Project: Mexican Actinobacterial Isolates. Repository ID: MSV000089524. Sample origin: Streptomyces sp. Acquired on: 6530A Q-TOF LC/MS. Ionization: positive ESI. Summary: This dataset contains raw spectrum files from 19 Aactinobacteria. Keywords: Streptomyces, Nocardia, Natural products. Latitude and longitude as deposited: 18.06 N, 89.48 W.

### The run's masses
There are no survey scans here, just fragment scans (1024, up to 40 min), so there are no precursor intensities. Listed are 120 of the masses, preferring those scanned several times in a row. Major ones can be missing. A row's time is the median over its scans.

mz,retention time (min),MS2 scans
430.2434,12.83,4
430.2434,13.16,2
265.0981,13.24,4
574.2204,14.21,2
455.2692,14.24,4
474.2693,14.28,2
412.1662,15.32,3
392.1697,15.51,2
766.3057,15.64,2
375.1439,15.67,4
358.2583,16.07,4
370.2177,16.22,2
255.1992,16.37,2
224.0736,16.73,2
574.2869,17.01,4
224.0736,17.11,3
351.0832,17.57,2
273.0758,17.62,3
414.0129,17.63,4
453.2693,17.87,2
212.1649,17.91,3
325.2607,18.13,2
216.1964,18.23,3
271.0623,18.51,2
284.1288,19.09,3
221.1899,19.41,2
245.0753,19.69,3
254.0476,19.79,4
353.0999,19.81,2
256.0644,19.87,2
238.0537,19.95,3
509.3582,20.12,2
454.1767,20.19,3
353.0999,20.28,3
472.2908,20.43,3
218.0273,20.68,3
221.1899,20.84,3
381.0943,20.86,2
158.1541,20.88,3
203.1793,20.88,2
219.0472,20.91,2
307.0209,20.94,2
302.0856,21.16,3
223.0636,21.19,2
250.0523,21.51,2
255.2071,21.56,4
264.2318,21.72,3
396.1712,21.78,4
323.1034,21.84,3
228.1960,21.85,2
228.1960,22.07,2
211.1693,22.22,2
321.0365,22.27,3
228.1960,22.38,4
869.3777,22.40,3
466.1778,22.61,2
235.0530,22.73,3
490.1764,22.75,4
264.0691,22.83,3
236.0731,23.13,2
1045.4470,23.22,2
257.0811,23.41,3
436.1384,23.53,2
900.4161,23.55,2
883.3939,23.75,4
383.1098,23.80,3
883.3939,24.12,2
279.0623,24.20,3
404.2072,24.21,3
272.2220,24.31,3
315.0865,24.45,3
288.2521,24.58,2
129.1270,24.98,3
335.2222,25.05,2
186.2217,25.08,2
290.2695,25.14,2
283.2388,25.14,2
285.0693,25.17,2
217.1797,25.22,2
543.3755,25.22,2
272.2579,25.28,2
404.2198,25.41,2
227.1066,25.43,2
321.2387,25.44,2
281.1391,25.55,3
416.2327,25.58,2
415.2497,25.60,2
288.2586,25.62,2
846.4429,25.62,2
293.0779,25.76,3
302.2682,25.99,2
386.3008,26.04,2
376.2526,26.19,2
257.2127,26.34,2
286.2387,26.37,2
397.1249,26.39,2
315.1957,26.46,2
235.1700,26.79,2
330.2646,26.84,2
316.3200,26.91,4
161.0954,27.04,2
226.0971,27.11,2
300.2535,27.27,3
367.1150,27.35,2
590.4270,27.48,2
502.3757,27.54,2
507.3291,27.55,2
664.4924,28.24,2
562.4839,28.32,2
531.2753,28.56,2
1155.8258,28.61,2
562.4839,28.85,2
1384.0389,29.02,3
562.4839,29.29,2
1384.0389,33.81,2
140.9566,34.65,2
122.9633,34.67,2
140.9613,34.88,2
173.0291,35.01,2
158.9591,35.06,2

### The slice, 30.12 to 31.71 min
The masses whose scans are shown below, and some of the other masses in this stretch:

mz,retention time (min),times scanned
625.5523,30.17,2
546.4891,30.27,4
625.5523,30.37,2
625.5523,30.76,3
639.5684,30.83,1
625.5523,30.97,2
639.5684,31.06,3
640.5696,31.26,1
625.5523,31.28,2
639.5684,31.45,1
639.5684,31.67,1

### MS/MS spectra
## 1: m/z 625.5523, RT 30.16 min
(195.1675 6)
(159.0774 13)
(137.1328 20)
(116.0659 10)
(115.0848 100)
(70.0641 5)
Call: Ion C37H73N2O5+, likely [M+H]+ of C37H72N2O5; structure open. Class: Carboxylic acids and derivatives.
Assigned peaks:
- 159.0774 C6H11N2O3+
- 137.1328 C10H17+
- 115.0848 C5H11N2O+
- 70.0641 C4H8N+
Chance of each structure for C37H72N2O5 [M+H]+:
- Ornithine-containing lipid, CC(C)CCCCCCCCCCCC(=O)OC(CCCCCCCCCCCC(C)C)CC(=O)NC(CCCN)C(=O)O, p=0.13
- other, p=0.87

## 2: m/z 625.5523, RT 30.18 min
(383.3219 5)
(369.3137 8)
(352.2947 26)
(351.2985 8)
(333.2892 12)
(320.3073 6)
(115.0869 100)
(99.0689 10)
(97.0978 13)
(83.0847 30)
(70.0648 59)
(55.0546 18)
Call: Ion C37H73N2O5+, likely [M+H]+ of C37H72N2O5; structure open. Class: Carboxylic acids and derivatives.
Assigned peaks:
- 383.3219 C22H43N2O3+
- 369.3137 C21H41N2O3+
- 351.2985 C21H39N2O2+
- 333.2892 C21H37N2O+
- 115.0869 C5H11N2O+
- 83.0847 C6H11+
- 70.0648 C4H8N+
- 55.0546 C4H7+
Chance of each structure for C37H72N2O5 [M+H]+:
- CCCCCCCCCCCCCCCC(=O)OC(CCCCCCCC)CCCCCCC(=O)NC(CCCN)C(=O)O, p=0.22
- CCCCCCCCCCCCCCCC(=O)OC(CCCCCCCCCCCCC)CC(=O)NC(CCCN)C(=O)O, p=0.10
- other, p=0.68

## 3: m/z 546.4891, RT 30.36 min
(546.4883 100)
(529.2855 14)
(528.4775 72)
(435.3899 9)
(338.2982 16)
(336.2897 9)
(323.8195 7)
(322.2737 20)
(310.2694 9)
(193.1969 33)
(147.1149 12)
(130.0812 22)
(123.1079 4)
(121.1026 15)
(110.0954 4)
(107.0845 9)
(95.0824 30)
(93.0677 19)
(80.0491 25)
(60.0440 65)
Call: Tentatively the lipid Cer 35:4;O2 (C35H63NO3, [M+H]+).
Assigned peaks:
- 546.4883 C35H64NO3+ precursor
- 528.4775 C35H62NO2+ (H2O lost)
- 336.2897 C21H38NO2+
- 322.2737 C20H36NO2+
- 193.1969 C14H25+
- 147.1149 C11H15+
- 121.1026 C9H13+
- 110.0954 C7H12N+
- 107.0845 C8H11+
- 80.0491 C5H6N+
- 60.0440 C2H6NO+

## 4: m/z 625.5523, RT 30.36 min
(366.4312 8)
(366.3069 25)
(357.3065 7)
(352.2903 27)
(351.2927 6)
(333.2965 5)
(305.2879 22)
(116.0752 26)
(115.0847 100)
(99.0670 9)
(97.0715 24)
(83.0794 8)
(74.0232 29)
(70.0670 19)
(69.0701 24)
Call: Ion C37H73N2O5+, likely [M+H]+ of C37H72N2O5; structure open. Class: Carboxylic acids and derivatives.
Assigned peaks:
- 357.3065 C20H41N2O3+
- 351.2927 C22H39O3+
- 333.2965 C19H41O4+
- 115.0847 C5H11N2O+
- 74.0232 C2H4NO2+
- 69.0701 C5H9+
Chance of each structure for C37H72N2O5 [M+H]+:
- 5-amino-2-(9-decanoyloxydocosanoylamino)pentanoic acid, CCCCCCCCCCCCCC(CCCCCCCC(=O)NC(CCCN)C(=O)O)OC(=O)CCCCCCCCC, p=0.12
- 5-amino-2-(9-undecanoyloxyhenicosanoylamino)pentanoic acid, CCCCCCCCCCCCC(CCCCCCCC(=O)NC(CCCN)C(=O)O)OC(=O)CCCCCCCCCC, p=0.07
- CCCCCCCCCCCCCCCC(=O)OC(CCCCCCCC)CCCCCCC(=O)NC(CCCN)C(=O)O, p=0.07
- 5-amino-2-(9-tridecanoyloxynonadecanoylamino)pentanoic acid, CCCCCCCCCCCCC(=O)OC(CCCCCCCCCC)CCCCCCCC(=O)NC(CCCN)C(=O)O, p=0.05
- 5-amino-2-(9-dodecanoyloxyicosanoylamino)pentanoic acid, CCCCCCCCCCCC(=O)OC(CCCCCCCCCCC)CCCCCCCC(=O)NC(CCCN)C(=O)O, p=0.05
- other, p=0.64

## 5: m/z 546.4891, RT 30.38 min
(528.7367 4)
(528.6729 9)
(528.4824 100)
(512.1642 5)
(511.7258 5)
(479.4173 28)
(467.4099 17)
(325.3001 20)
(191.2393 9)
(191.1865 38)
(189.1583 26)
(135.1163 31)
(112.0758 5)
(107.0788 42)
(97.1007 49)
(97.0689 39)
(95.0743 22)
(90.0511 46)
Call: Tentative composition C35H64NO3+. A better scan would help confirm this.
Assigned peaks:
- 528.4824 C35H62NO2+ (H2O lost)
- 135.1163 C10H15+
- 112.0758 C6H10NO+
- 97.1007 C7H13+

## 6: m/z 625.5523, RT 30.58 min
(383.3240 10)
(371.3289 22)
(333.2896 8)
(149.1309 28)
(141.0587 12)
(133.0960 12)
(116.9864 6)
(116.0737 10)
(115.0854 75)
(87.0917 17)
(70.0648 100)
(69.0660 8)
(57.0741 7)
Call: Ion C37H73N2O5+, likely [M+H]+ of C37H72N2O5; structure open. Class: Carboxylic acids and derivatives.
Assigned peaks:
- 383.3240 C22H43N2O3+
- 371.3289 C21H43N2O3+
- 333.2896 C21H37N2O+
- 149.1309 C11H17+
- 133.0960 C5H13N2O2+
- 115.0854 C5H11N2O+
- 87.0917 C4H11N2+
- 70.0648 C4H8N+
Chance of each structure for C37H72N2O5 [M+H]+:
- Ornithine-containing lipid, CC(C)CCCCCCCCCCCC(=O)OC(CCCCCCCCCCCC(C)C)CC(=O)NC(CCCN)C(=O)O, p=0.13
- 5-amino-2-(9-decanoyloxydocosanoylamino)pentanoic acid, CCCCCCCCCCCCCC(CCCCCCCC(=O)NC(CCCN)C(=O)O)OC(=O)CCCCCCCCC, p=0.03
- CCCCCCCCCCCCCCCC(=O)OC(CCCCCCCC)CCCCCCC(=O)NC(CCCN)C(=O)O, p=0.03
- other, p=0.81

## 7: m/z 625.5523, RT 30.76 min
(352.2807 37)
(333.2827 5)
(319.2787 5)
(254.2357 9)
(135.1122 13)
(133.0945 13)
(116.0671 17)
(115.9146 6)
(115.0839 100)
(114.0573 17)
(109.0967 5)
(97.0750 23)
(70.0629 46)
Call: Composition C37H73N2O5+; not identified further. A better scan would help confirm this.

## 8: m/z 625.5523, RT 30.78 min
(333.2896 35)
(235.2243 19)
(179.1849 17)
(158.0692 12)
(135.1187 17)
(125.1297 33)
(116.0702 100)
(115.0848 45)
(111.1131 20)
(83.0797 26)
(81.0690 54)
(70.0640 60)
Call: Ion C37H73N2O5+, likely [M+H]+ of C37H72N2O5; structure open. Class: Carboxylic acids and derivatives.
Assigned peaks:
- 333.2896 C21H37N2O+
- 116.0702 C5H10NO2+
- 115.0848 C5H11N2O+
- 81.0690 C6H9+
- 70.0640 C4H8N+
Chance of each structure for C37H72N2O5 [M+H]+:
- 5-amino-2-(9-undecanoyloxyhenicosanoylamino)pentanoic acid, CCCCCCCCCCCCC(CCCCCCCC(=O)NC(CCCN)C(=O)O)OC(=O)CCCCCCCCCC, p=0.17
- 5-amino-2-(9-decanoyloxydocosanoylamino)pentanoic acid, CCCCCCCCCCCCCC(CCCCCCCC(=O)NC(CCCN)C(=O)O)OC(=O)CCCCCCCCC, p=0.15
- 5-amino-2-(9-dodecanoyloxyicosanoylamino)pentanoic acid, CCCCCCCCCCCC(=O)OC(CCCCCCCCCCC)CCCCCCCC(=O)NC(CCCN)C(=O)O, p=0.05
- CCCCCCCCCCCCCC(=O)OC(CCCCCCCCC)CCCCCCCC(=O)NC(CCCN)C(=O)O, p=0.04
- 5-amino-2-(9-tridecanoyloxynonadecanoylamino)pentanoic acid, CCCCCCCCCCCCC(=O)OC(CCCCCCCCCC)CCCCCCCC(=O)NC(CCCN)C(=O)O, p=0.04
- other, p=0.55

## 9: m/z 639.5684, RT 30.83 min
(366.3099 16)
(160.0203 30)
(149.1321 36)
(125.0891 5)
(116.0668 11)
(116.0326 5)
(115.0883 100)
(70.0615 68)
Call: Composition C38H75N2O5+; not identified further. A better scan would help confirm this. Some main peaks are unassigned, so the spectrum may be mixed.

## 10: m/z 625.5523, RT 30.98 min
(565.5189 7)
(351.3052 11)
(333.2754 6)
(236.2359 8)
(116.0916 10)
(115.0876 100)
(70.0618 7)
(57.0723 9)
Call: Ion C37H73N2O5+, likely [M+H]+ of C37H72N2O5; structure open. Class: Carboxylic acids and derivatives.
Assigned peaks:
- 565.5189 C36H69O4+ (CH4N2O lost)
- 236.2359 C16H30N+
- 115.0876 C5H11N2O+
Chance of each structure for C37H72N2O5 [M+H]+:
- CCCCCCCCCCCCCCCC(=O)OC(CCCCCCCC)CCCCCCC(=O)NC(CCCN)C(=O)O, p=0.14
- 5-amino-2-(7-docosanoyloxydecanoylamino)pentanoic acid, CCCCCCCCCCCCCCCCCCCCCC(=O)OC(CCC)CCCCCC(=O)NC(CCCN)C(=O)O, p=0.09
- CCCCCCCCCCCCCCCC(=O)OC(CCCCCCCCCCCCC)CC(=O)NC(CCCN)C(=O)O, p=0.05
- 5-amino-2-(7-icosanoyloxydodecanoylamino)pentanoic acid, CCCCCCCCCCCCCCCCCCCC(=O)OC(CCCCC)CCCCCC(=O)NC(CCCN)C(=O)O, p=0.05
- 5-amino-2-(9-undecanoyloxyhenicosanoylamino)pentanoic acid, CCCCCCCCCCCCC(CCCCCCCC(=O)NC(CCCN)C(=O)O)OC(=O)CCCCCCCCCC, p=0.05
- other, p=0.62

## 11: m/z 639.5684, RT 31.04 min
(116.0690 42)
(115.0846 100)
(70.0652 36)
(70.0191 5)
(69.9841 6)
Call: Ion C38H75N2O5+, likely [M+H]+ of C38H74N2O5; structure open. Class: Carboxylic acids and derivatives.
Assigned peaks:
- 116.0690 C5H10NO2+
- 115.0846 C5H11N2O+
- 70.0652 C4H8N+
Chance of each structure for C38H74N2O5 [M+H]+:
- CCCCCCCCCCCCCCCCC(=O)OC(CCCCCCCCCCCCC)CC(=O)NC(CCCN)C(=O)O (in silico), p=0.08
- CCCCCCCCCCCCCCCCC(=O)OC(CCCCCCCC)CCCCCCC(=O)NC(CCCN)C(=O)O, p=0.03
- CC(C)CCCCCCCCCCCCCC(=O)OC(CCCCCCCCCCC(C)C)CC(=O)NC(CCCN)C(=O)O (in silico), p=0.03
- other, p=0.86

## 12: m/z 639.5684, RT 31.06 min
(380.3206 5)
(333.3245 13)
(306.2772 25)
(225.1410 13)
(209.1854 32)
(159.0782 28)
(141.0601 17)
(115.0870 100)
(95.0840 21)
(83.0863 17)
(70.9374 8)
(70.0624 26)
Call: Tentative composition C38H75N2O5+. Class: Carboxylic acids and derivatives.
Assigned peaks:
- 333.3245 C22H41N2+
- 306.2772 C20H36NO+
- 115.0870 C5H11N2O+
- 95.0840 C7H11+
- 83.0863 C6H11+
Chance of each structure for C38H74N2O5 [M+H]+:
- 5-amino-2-(9-undecanoyloxydocosanoylamino)pentanoic acid, CCCCCCCCCCCCCC(CCCCCCCC(=O)NC(CCCN)C(=O)O)OC(=O)CCCCCCCCCC, p=0.05
- 5-amino-2-(7-tricosanoyloxydecanoylamino)pentanoic acid, CCCCCCCCCCCCCCCCCCCCCCC(=O)OC(CCC)CCCCCC(=O)NC(CCCN)C(=O)O, p=0.05
- 5-amino-2-(9-decanoyloxytricosanoylamino)pentanoic acid, CCCCCCCCCCCCCCC(CCCCCCCC(=O)NC(CCCN)C(=O)O)OC(=O)CCCCCCCCC, p=0.05
- 5-amino-2-(7-icosanoyloxytridecanoylamino)pentanoic acid, CCCCCCCCCCCCCCCCCCCC(=O)OC(CCCCCC)CCCCCC(=O)NC(CCCN)C(=O)O, p=0.04
- CCCCCCCCCCCCCCCCCCC(=O)OC(CCCCCC)CCCCCCC(=O)NC(CCCN)C(=O)O, p=0.04
- other, p=0.77

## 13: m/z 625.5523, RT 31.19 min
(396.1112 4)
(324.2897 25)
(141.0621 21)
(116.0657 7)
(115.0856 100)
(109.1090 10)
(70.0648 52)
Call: Ion C37H73N2O5+, likely [M+H]+ of C37H72N2O5; structure open. Class: Carboxylic acids and derivatives.
Assigned peaks:
- 324.2897 C20H38NO2+
- 115.0856 C5H11N2O+
- 70.0648 C4H8N+
Chance of each structure for C37H72N2O5 [M+H]+:
- Ornithine-containing lipid, CC(C)CCCCCCCCCCCC(=O)OC(CCCCCCCCCCCC(C)C)CC(=O)NC(CCCN)C(=O)O, p=0.13
- 5-amino-2-(9-decanoyloxydocosanoylamino)pentanoic acid, CCCCCCCCCCCCCC(CCCCCCCC(=O)NC(CCCN)C(=O)O)OC(=O)CCCCCCCCC, p=0.03
- CCCCCCCCCCCCCCCC(=O)OC(CCCCCCCC)CCCCCCC(=O)NC(CCCN)C(=O)O, p=0.03
- other, p=0.81

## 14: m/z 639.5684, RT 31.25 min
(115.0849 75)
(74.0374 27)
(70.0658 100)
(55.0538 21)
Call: Tentative composition C38H75N2O5+.
Assigned peaks:
- 115.0849 C5H11N2O+
- 70.0658 C4H8N+
- 55.0538 C4H7+
Chance of each structure for C38H74N2O5 [M+H]+:
- CCCCCCCCCCCCCCCC(=O)OC(CCCCCCCCCCCCCC)CC(=O)NC(CCCN)C(=O)O, p=0.15
- other, p=0.85

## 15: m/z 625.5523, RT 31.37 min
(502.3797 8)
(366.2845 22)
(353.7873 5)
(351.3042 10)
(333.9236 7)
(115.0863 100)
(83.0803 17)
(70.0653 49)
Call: Tentative composition C37H73N2O5+. Class: Carboxylic acids and derivatives.
Assigned peaks:
- 351.3042 C21H39N2O2+
- 115.0863 C5H11N2O+
- 70.0653 C4H8N+
Chance of each structure for C37H72N2O5 [M+H]+:
- CCCCCCCCCCCCCCCC(=O)OC(CCCCCCCCCCCCC)CC(=O)NC(CCCN)C(=O)O, p=0.20
- Ornithine-containing lipid, CC(C)CCCCCCCCCCCC(=O)OC(CCCCCCCCCCCC(C)C)CC(=O)NC(CCCN)C(=O)O, p=0.05
- CCCCCCCCCCCCCCCC(=O)OC(CCCCCCCC)CCCCCCC(=O)NC(CCCN)C(=O)O, p=0.04
- 5-amino-2-(7-docosanoyloxydecanoylamino)pentanoic acid, CCCCCCCCCCCCCCCCCCCCCC(=O)OC(CCC)CCCCCC(=O)NC(CCCN)C(=O)O, p=0.04
- other, p=0.67

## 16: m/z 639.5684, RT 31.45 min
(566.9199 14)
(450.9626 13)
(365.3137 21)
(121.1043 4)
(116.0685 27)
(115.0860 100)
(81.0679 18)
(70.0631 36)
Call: [M+H]+ of C38H74N2O5; a weak lead is 5-amino-2-(7-henicosanoyloxydodecanoylamino)pentanoic acid, CCCCCCCCCCCCCCCCCCCCC(=O)OC(CCCCC)CCCCCC(=O)NC(CCCN)C(=O)O or something close to it. Class: Carboxylic acids and derivatives.
Assigned peaks:
- 365.3137 C22H41N2O2+
- 116.0685 C5H10NO2+
- 115.0860 C5H11N2O+
- 81.0679 C6H9+
- 70.0631 C4H8N+

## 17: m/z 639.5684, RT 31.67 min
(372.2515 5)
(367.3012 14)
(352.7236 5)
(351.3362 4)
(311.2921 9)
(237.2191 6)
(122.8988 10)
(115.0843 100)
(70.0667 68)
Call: Tentative composition C38H75N2O5+.

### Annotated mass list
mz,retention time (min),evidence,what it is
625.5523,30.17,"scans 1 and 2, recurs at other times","probably C37H72N2O5 [M+H]+ (perhaps background, or a peak's tail)"
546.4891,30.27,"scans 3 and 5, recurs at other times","tentatively Cer 35:4;O2, C35H63NO3 [M+H]+ (perhaps background, or a peak's tail)"
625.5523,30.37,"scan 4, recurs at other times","probably C37H72N2O5 [M+H]+ (perhaps background, or a peak's tail)"
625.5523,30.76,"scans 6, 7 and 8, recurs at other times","probably C37H72N2O5 [M+H]+ (perhaps background, or a peak's tail)"
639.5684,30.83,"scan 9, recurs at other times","probably C38H75N2O5+ (the spectrum may be mixed) (perhaps background, or a peak's tail)"
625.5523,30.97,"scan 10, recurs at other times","probably C37H72N2O5 [M+H]+ (perhaps background, or a peak's tail)"
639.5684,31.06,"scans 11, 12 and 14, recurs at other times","probably C38H74N2O5 [M+H]+ (perhaps background, or a peak's tail)"
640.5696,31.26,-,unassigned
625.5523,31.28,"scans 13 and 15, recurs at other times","probably C37H72N2O5 [M+H]+ (perhaps background, or a peak's tail)"
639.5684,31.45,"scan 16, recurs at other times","tentatively 5-amino-2-(7-henicosanoyloxydodecanoylamino)pentanoic acid or an isomer, C38H74N2O5 [M+H]+ (perhaps background, or a peak's tail)"
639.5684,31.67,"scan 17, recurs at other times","tentatively C38H75N2O5+ (perhaps background, or a peak's tail)"